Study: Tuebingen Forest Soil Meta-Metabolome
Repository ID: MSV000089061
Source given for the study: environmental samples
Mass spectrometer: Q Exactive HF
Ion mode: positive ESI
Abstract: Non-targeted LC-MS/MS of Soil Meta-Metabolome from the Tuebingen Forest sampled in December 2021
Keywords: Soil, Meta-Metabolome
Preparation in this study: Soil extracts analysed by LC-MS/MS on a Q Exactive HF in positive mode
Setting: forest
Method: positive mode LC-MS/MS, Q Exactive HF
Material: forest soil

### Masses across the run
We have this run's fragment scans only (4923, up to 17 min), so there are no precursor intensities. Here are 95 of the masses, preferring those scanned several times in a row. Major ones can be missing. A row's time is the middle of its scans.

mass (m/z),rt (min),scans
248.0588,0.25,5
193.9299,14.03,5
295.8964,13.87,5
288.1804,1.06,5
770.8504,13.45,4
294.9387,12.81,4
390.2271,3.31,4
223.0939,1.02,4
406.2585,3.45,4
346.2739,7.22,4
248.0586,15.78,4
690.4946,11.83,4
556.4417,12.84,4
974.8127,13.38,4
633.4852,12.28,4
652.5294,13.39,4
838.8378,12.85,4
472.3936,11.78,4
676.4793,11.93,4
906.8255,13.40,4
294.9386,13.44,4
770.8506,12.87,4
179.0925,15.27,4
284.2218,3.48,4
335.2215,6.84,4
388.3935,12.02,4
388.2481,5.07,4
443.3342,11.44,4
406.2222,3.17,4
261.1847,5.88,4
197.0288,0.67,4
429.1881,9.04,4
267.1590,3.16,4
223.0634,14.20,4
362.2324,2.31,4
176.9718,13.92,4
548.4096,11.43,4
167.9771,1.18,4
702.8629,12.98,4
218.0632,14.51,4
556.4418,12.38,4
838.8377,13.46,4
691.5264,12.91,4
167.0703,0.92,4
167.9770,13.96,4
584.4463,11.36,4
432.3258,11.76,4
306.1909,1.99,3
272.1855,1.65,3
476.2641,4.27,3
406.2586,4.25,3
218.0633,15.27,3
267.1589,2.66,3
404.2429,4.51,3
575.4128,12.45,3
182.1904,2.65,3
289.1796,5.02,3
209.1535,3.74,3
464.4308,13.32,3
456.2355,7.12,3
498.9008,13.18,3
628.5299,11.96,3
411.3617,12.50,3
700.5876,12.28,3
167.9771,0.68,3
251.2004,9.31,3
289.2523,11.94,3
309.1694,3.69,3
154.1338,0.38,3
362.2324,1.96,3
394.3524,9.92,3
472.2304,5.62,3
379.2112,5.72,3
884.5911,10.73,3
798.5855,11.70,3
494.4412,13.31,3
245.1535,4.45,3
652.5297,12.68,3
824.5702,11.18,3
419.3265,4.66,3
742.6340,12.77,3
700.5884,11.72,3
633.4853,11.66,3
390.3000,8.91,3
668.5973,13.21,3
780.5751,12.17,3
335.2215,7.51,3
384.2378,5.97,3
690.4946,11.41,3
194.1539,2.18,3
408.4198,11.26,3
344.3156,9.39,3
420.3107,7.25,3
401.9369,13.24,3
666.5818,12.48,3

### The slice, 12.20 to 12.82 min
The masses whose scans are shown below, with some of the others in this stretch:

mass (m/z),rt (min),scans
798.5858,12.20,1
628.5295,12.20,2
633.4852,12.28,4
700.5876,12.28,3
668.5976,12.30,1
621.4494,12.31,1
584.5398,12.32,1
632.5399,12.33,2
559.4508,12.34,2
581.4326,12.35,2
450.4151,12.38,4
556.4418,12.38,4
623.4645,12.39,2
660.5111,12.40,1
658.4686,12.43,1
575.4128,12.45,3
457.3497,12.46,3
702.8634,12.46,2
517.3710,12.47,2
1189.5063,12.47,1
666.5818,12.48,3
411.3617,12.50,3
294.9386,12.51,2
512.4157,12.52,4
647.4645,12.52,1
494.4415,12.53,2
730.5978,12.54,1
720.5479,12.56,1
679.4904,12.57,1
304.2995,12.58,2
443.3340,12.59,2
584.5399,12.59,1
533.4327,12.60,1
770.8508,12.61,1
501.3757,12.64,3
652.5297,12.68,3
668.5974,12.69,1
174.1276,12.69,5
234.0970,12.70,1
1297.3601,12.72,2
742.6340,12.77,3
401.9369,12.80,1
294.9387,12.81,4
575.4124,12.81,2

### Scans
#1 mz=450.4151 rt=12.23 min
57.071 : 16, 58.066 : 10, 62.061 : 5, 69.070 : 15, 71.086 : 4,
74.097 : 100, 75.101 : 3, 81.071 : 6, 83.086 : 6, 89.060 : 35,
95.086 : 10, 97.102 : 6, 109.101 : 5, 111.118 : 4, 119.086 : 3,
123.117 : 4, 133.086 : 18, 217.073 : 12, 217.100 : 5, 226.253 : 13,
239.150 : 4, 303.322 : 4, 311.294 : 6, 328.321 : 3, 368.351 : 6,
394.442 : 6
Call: Ion formula probably C25H56NO5+.
Peaks: 226.253: C15H32N+; 109.101: C8H13+; 97.102: C7H13+; 95.086: C7H11+; 83.086: C6H11+; 81.071: C6H9+; 69.070: C5H9+; 57.071: C4H9+

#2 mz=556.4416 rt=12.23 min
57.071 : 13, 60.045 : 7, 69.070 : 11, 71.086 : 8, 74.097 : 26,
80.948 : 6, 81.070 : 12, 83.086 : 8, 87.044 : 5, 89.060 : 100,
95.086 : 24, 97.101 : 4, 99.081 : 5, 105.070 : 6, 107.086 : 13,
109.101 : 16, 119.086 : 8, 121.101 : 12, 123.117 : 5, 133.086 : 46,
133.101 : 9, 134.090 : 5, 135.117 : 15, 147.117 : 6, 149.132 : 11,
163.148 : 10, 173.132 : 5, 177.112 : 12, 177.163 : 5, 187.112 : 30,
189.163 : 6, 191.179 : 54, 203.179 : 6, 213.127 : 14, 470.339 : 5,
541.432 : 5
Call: Ion formula probably C28H62NO9+.
Peaks: 213.127: C15H17O+; 203.179: C15H23+; 191.179: C14H23+; 189.163: C14H21+; 187.112: C13H15O+; 177.163: C13H21+; 177.112: C8H17O4+; 163.148: C12H19+; 149.132: C11H17+; 119.086: C9H11+; 109.101: C8H13+; 107.086: C8H11+; 105.070: C8H9+; 99.081: C6H11O+; 97.101: C7H13+; 95.086: C7H11+; 89.060: C4H9O2+; 87.044: C4H7O2+; 83.086: C6H11+; 81.070: C6H9+; 71.086: C5H11+; 69.070: C5H9+; 57.071: C4H9+

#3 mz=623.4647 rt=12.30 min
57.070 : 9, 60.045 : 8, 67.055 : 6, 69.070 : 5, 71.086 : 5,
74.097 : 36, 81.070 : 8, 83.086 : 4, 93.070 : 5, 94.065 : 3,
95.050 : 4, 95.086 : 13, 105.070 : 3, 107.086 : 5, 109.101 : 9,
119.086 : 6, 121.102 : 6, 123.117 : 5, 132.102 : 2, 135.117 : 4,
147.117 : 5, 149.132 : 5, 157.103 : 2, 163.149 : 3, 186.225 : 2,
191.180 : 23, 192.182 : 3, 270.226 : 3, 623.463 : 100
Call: By mass alone: 149.132 C11H17+, 132.102 C6H14NO2+, 119.086 C9H11+, 109.101 C8H13+, 107.086 C8H11+, 105.070 C8H9+, 95.086 C7H11+, 95.050 C6H7O+, 94.065 C6H8N+, 93.070 C7H9+, 83.086 C6H11+, 81.070 C6H9+, 71.086 C5H11+, 69.070 C5H9+, 60.045 C2H6NO+, 57.070 C4H9+.

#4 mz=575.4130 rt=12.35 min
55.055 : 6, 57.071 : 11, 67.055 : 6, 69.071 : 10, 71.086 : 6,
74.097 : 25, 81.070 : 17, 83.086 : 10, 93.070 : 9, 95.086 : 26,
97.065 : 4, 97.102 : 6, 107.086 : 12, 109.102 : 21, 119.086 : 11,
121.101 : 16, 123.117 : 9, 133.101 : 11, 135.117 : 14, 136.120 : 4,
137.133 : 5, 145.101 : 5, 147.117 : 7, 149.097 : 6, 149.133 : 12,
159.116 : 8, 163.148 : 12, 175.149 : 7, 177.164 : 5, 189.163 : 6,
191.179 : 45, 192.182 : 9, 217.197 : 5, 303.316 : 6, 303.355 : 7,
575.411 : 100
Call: Ion formula probably C29H60NaO9+. Likely class: Organooxygen compounds. Another ion of the same compound would help confirm this.
Peaks: 575.411: C29H60NaO9+ precursor; 191.179: C14H23+; 189.163: C14H21+; 177.164: C13H21+; 175.149: C13H19+; 163.148: C12H19+; 149.133: C11H17+; 149.097: C10H13O+; 137.133: C10H17+; 119.086: C9H11+; 109.102: C8H13+; 107.086: C8H11+; 97.102: C7H13+; 97.065: C6H9O+; 95.086: C7H11+; 93.070: C7H9+; 83.086: C6H11+; 81.070: C6H9+; 71.086: C5H11+; 69.071: C5H9+; 67.055: C5H7+; 57.071: C4H9+; 55.055: C4H7+

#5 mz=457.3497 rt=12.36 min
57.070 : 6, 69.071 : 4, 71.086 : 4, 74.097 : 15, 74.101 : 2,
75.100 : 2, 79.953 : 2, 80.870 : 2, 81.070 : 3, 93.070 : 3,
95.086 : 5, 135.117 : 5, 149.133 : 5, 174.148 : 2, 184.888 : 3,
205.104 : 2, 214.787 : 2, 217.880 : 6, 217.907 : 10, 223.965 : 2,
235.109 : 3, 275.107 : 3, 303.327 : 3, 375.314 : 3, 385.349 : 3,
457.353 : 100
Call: By mass alone: 149.133 C11H17+, 95.086 C7H11+, 93.070 C7H9+, 81.070 C6H9+, 74.097 C4H12N+, 71.086 C5H11+.

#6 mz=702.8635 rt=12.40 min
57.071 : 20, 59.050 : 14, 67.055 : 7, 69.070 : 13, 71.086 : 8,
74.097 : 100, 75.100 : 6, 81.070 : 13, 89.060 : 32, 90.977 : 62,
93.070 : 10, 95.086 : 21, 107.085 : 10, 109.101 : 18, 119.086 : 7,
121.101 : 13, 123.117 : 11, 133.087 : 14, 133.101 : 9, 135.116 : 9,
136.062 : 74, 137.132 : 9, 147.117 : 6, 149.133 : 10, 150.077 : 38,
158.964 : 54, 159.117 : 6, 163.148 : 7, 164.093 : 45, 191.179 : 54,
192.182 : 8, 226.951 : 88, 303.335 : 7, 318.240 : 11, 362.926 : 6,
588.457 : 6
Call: By mass alone: 164.093 C7H10N5+, 163.148 C12H19+, 150.077 C6H8N5+, 149.133 C11H17+, 136.062 C5H6N5+, 119.086 C9H11+, 107.085 C8H11+, 95.086 C7H11+, 93.070 C7H9+, 89.060 C4H9O2+, 81.070 C6H9+, 74.097 C4H12N+, 71.086 C5H11+, 69.070 C5H9+, 67.055 C5H7+. Possible markers: 136.062 (protonated adenine), 89.060 (polyethylene glycol unit).

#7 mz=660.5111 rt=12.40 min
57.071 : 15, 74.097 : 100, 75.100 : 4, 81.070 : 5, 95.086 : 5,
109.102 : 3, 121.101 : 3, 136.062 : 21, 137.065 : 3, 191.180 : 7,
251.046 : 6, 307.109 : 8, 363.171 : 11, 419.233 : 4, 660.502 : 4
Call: By mass alone: 136.062 C5H6N5+, 95.086 C7H11+, 74.097 C4H12N+. Possible markers: 136.062 (protonated adenine).

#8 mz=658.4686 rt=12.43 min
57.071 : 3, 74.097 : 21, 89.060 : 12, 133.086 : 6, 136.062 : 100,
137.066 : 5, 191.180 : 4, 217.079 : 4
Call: By mass alone: 136.062 C5H6N5+, 89.060 C4H9O2+, 74.097 C4H12N+. Possible markers: 136.062 (protonated adenine).

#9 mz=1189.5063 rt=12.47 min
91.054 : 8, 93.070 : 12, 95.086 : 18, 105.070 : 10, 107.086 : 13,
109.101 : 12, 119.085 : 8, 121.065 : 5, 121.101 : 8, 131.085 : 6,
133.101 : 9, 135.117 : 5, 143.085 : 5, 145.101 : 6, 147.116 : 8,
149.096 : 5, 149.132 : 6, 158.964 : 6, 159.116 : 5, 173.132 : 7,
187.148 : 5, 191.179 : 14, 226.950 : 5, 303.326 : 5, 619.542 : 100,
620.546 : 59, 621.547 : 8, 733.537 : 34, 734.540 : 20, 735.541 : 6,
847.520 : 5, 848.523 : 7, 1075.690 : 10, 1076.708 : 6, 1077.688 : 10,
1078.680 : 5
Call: By mass alone: 149.132 C11H17+, 149.096 C10H13O+, 121.065 C8H9O+, 119.085 C9H11+, 109.101 C8H13+, 107.086 C8H11+, 105.070 C8H9+, 95.086 C7H11+, 93.070 C7H9+, 91.054 C7H7+.

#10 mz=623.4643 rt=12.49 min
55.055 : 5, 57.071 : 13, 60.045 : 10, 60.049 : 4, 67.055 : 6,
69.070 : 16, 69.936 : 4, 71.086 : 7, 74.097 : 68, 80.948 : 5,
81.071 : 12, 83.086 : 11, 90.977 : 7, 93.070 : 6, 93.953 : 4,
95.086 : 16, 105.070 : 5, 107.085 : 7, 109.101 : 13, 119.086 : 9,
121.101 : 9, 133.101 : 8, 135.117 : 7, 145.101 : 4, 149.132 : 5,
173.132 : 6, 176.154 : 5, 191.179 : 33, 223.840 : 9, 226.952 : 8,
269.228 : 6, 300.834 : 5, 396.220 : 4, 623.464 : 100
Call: By mass alone: 109.101 C8H13+, 107.085 C8H11+, 105.070 C8H9+, 95.086 C7H11+, 93.070 C7H9+, 83.086 C6H11+, 74.097 C4H12N+, 71.086 C5H11+, 55.055 C4H7+.

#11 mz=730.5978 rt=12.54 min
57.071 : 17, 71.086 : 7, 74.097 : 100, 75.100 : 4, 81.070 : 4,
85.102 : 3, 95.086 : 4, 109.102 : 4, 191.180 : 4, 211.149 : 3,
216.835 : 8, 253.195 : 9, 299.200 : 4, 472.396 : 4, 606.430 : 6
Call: Tentative formulas, best first: C45H80NO6+, score 0.72. Under C45H80NO6+: fragment formulas: 253.195 C19H25+, 95.086 C7H11+, 71.086 C5H11+, 57.071 C4H9+.

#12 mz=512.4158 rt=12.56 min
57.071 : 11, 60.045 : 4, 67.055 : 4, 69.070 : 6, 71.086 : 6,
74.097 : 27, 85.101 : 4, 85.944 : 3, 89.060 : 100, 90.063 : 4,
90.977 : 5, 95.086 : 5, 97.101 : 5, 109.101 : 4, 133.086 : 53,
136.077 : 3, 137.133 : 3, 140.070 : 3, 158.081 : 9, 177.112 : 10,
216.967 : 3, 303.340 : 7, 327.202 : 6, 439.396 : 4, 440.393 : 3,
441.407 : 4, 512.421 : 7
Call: The ion is C26H58NO8+. Likely class: Organooxygen compounds.
Peaks: 512.421: C26H58NO8+ precursor; 327.202: C14H31O8+; 177.112: C8H17O4+; 158.081: C7H12NO3+; 97.101: C7H13+; 95.086: C7H11+; 89.060: C4H9O2+; 71.086: C5H11+; 69.070: C5H9+; 57.071: C4H9+

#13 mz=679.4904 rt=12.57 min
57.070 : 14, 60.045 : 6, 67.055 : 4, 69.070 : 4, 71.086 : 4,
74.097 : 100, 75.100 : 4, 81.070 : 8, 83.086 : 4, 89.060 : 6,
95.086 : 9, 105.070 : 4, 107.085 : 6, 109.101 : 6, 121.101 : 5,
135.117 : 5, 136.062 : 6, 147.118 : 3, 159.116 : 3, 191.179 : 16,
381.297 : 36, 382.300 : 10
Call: By mass alone: 109.101 C8H13+, 107.085 C8H11+, 95.086 C7H11+, 89.060 C4H9O2+, 81.070 C6H9+, 74.097 C4H12N+, 60.045 C2H6NO+.

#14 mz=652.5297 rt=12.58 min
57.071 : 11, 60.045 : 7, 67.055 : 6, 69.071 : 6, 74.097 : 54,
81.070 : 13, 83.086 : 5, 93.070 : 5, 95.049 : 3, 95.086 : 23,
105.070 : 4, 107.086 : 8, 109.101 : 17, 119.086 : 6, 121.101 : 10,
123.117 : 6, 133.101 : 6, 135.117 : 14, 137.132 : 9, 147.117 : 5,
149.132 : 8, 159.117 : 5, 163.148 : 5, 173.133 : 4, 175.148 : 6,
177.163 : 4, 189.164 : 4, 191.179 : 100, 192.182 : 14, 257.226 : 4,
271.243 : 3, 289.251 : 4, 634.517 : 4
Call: Ion formula probably C42H70NO4+.
Peaks: 191.179: C14H23+; 177.163: C13H21+; 175.148: C13H19+; 163.148: C12H19+; 149.132: C11H17+; 137.132: C10H17+; 119.086: C9H11+; 109.101: C8H13+; 107.086: C8H11+; 105.070: C8H9+; 95.086: C7H11+; 93.070: C7H9+; 83.086: C6H11+; 81.070: C6H9+; 74.097: C4H12N+; 69.071: C5H9+; 67.055: C5H7+; 60.045: C2H6NO+; 57.071: C4H9+

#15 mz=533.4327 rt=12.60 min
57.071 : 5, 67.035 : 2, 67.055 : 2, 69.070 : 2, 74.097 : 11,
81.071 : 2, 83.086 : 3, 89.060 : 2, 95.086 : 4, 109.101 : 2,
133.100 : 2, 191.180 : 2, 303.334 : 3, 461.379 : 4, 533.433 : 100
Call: Ion formula probably C32H62KO3+. Another ion of the same compound would help confirm this.
Peaks: 533.433: C32H62KO3+ precursor; 191.180: C14H23+; 109.101: C8H13+; 95.086: C7H11+; 83.086: C6H11+; 81.071: C6H9+; 69.070: C5H9+; 67.055: C5H7+; 57.071: C4H9+

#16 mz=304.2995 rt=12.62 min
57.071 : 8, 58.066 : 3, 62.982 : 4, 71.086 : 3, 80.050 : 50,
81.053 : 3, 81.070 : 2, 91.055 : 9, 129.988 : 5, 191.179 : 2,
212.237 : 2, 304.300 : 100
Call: [M]+ of C21H38N: Cetylpyridinium, CCCCCCCCCCCCCCCC[n+]1ccccc1, or an isomer much like it. Likely class: Pyridines and derivatives.
Peaks: 304.300: C21H38N+ precursor; 191.179: C14H23+; 91.055: C7H7+; 80.050: C5H6N+; 71.086: C5H11+; 58.066: C3H8N+; 57.071: C4H9+

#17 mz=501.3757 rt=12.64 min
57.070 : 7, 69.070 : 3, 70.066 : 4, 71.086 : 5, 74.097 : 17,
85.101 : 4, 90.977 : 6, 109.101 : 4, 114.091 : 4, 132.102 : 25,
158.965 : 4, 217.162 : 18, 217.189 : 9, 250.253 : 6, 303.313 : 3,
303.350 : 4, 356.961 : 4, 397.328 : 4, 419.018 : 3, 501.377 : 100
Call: By mass alone: 132.102 C6H14NO2+, 109.101 C8H13+, 85.101 C6H13+, 74.097 C4H12N+, 71.086 C5H11+, 70.066 C4H8N+, 69.070 C5H9+, 57.070 C4H9+. Possible markers: 70.066 (proline immonium).

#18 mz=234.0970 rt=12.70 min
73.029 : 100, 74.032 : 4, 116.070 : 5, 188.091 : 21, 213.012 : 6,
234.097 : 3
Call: The ion is C9H16NO6+. Likely class: Carboxylic acids and derivatives.
Possible structures for C9H15NO6 [M+H]+ (probability): 2-[bis(2-formyloxyethyl)amino]ethyl formate, O=COCCN(CCOC=O)CCOC=O (0.42); 3-[bis(2-formyloxyethyl)amino]propanoic acid, O=COCCN(CCOC=O)CCC(=O)O (0.05); 3-[bis(2-carboxyethyl)amino]propanoic acid, O=C(O)CCN(CCC(=O)O)CCC(=O)O (0.04); none of these (0.49)
Peaks: 234.097: C9H16NO6+ precursor; 188.091: C8H14NO4+ loss of CH2O2; 116.070: C5H10NO2+; 73.029: C3H5O2+

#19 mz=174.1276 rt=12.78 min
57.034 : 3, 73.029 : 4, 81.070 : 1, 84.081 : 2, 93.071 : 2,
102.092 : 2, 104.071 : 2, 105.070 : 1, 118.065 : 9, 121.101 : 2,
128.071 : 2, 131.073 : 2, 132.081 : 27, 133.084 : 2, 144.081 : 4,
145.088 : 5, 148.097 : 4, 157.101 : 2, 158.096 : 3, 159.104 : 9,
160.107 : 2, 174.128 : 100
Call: Ion C12H16N+, likely [M+H]+ of C12H15N; structure open.
Possible structures for C12H15N [M+H]+ (probability): 2,2,4-Trimethyl-1,2-dihydroquinoline, CC1=CC(C)(C)Nc2ccccc21 (0.43); none of these (0.57)
Peaks: 174.128: C12H16N+ precursor; 159.104: C11H13N+•; 158.096: C11H12N+ loss of CH4; 144.081: C10H10N+ loss of C2H6; 132.081: C9H10N+ loss of C3H6; 118.065: C8H8N+ loss of C4H8; 105.070: C8H9+ loss of C4H7N; 93.071: C7H9+ loss of C5H7N; 84.081: C5H10N+ loss of C7H6; 81.070: C6H9+ loss of C6H7N

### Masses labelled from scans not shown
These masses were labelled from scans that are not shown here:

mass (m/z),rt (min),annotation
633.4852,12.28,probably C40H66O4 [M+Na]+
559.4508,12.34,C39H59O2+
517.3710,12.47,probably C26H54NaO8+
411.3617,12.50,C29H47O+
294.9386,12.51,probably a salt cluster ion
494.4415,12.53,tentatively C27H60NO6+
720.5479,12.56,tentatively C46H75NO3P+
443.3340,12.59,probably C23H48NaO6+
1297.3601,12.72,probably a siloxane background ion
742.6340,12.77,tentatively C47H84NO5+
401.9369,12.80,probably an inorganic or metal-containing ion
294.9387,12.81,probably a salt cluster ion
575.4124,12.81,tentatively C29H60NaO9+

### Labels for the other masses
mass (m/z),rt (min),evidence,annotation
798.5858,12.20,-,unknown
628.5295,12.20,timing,probably [M+NH4]+ of the molecule that gives 633.4852 (C40H66O4)
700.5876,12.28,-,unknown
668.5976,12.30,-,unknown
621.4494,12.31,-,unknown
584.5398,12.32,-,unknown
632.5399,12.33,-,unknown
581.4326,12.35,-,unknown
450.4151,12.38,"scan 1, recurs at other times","tentatively C25H56NO5+ (perhaps background, or a peak's tail)"
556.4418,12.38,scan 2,tentatively C28H62NO9+
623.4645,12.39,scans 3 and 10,unknown
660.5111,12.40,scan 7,unknown
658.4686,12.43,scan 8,unknown
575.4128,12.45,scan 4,tentatively C29H60NaO9+
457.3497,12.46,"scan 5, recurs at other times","unknown (perhaps background, or a peak's tail)"
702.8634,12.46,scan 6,unknown
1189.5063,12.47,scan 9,unknown
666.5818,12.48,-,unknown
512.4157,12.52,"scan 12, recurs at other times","C26H58NO8+ (perhaps background, or a peak's tail)"
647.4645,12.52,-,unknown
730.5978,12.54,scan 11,unknown
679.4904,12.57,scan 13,unknown
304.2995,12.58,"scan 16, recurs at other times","Cetylpyridinium or an isomer, C21H38N [M]+, usually a lab contaminant (perhaps background, or a peak's tail)"
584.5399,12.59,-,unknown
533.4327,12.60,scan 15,tentatively C32H62KO3+
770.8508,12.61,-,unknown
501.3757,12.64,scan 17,unknown
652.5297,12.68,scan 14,tentatively C42H70NO4+
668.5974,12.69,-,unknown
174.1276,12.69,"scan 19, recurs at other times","probably C12H15N [M+H]+ (perhaps background, or a peak's tail)"
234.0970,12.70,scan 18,C9H16NO6+

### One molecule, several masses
- At 12.28 min, 2 masses probably come from one molecule, C40H66O4: 633.4852 [M+Na]+ and 628.5295 [M+NH4]+.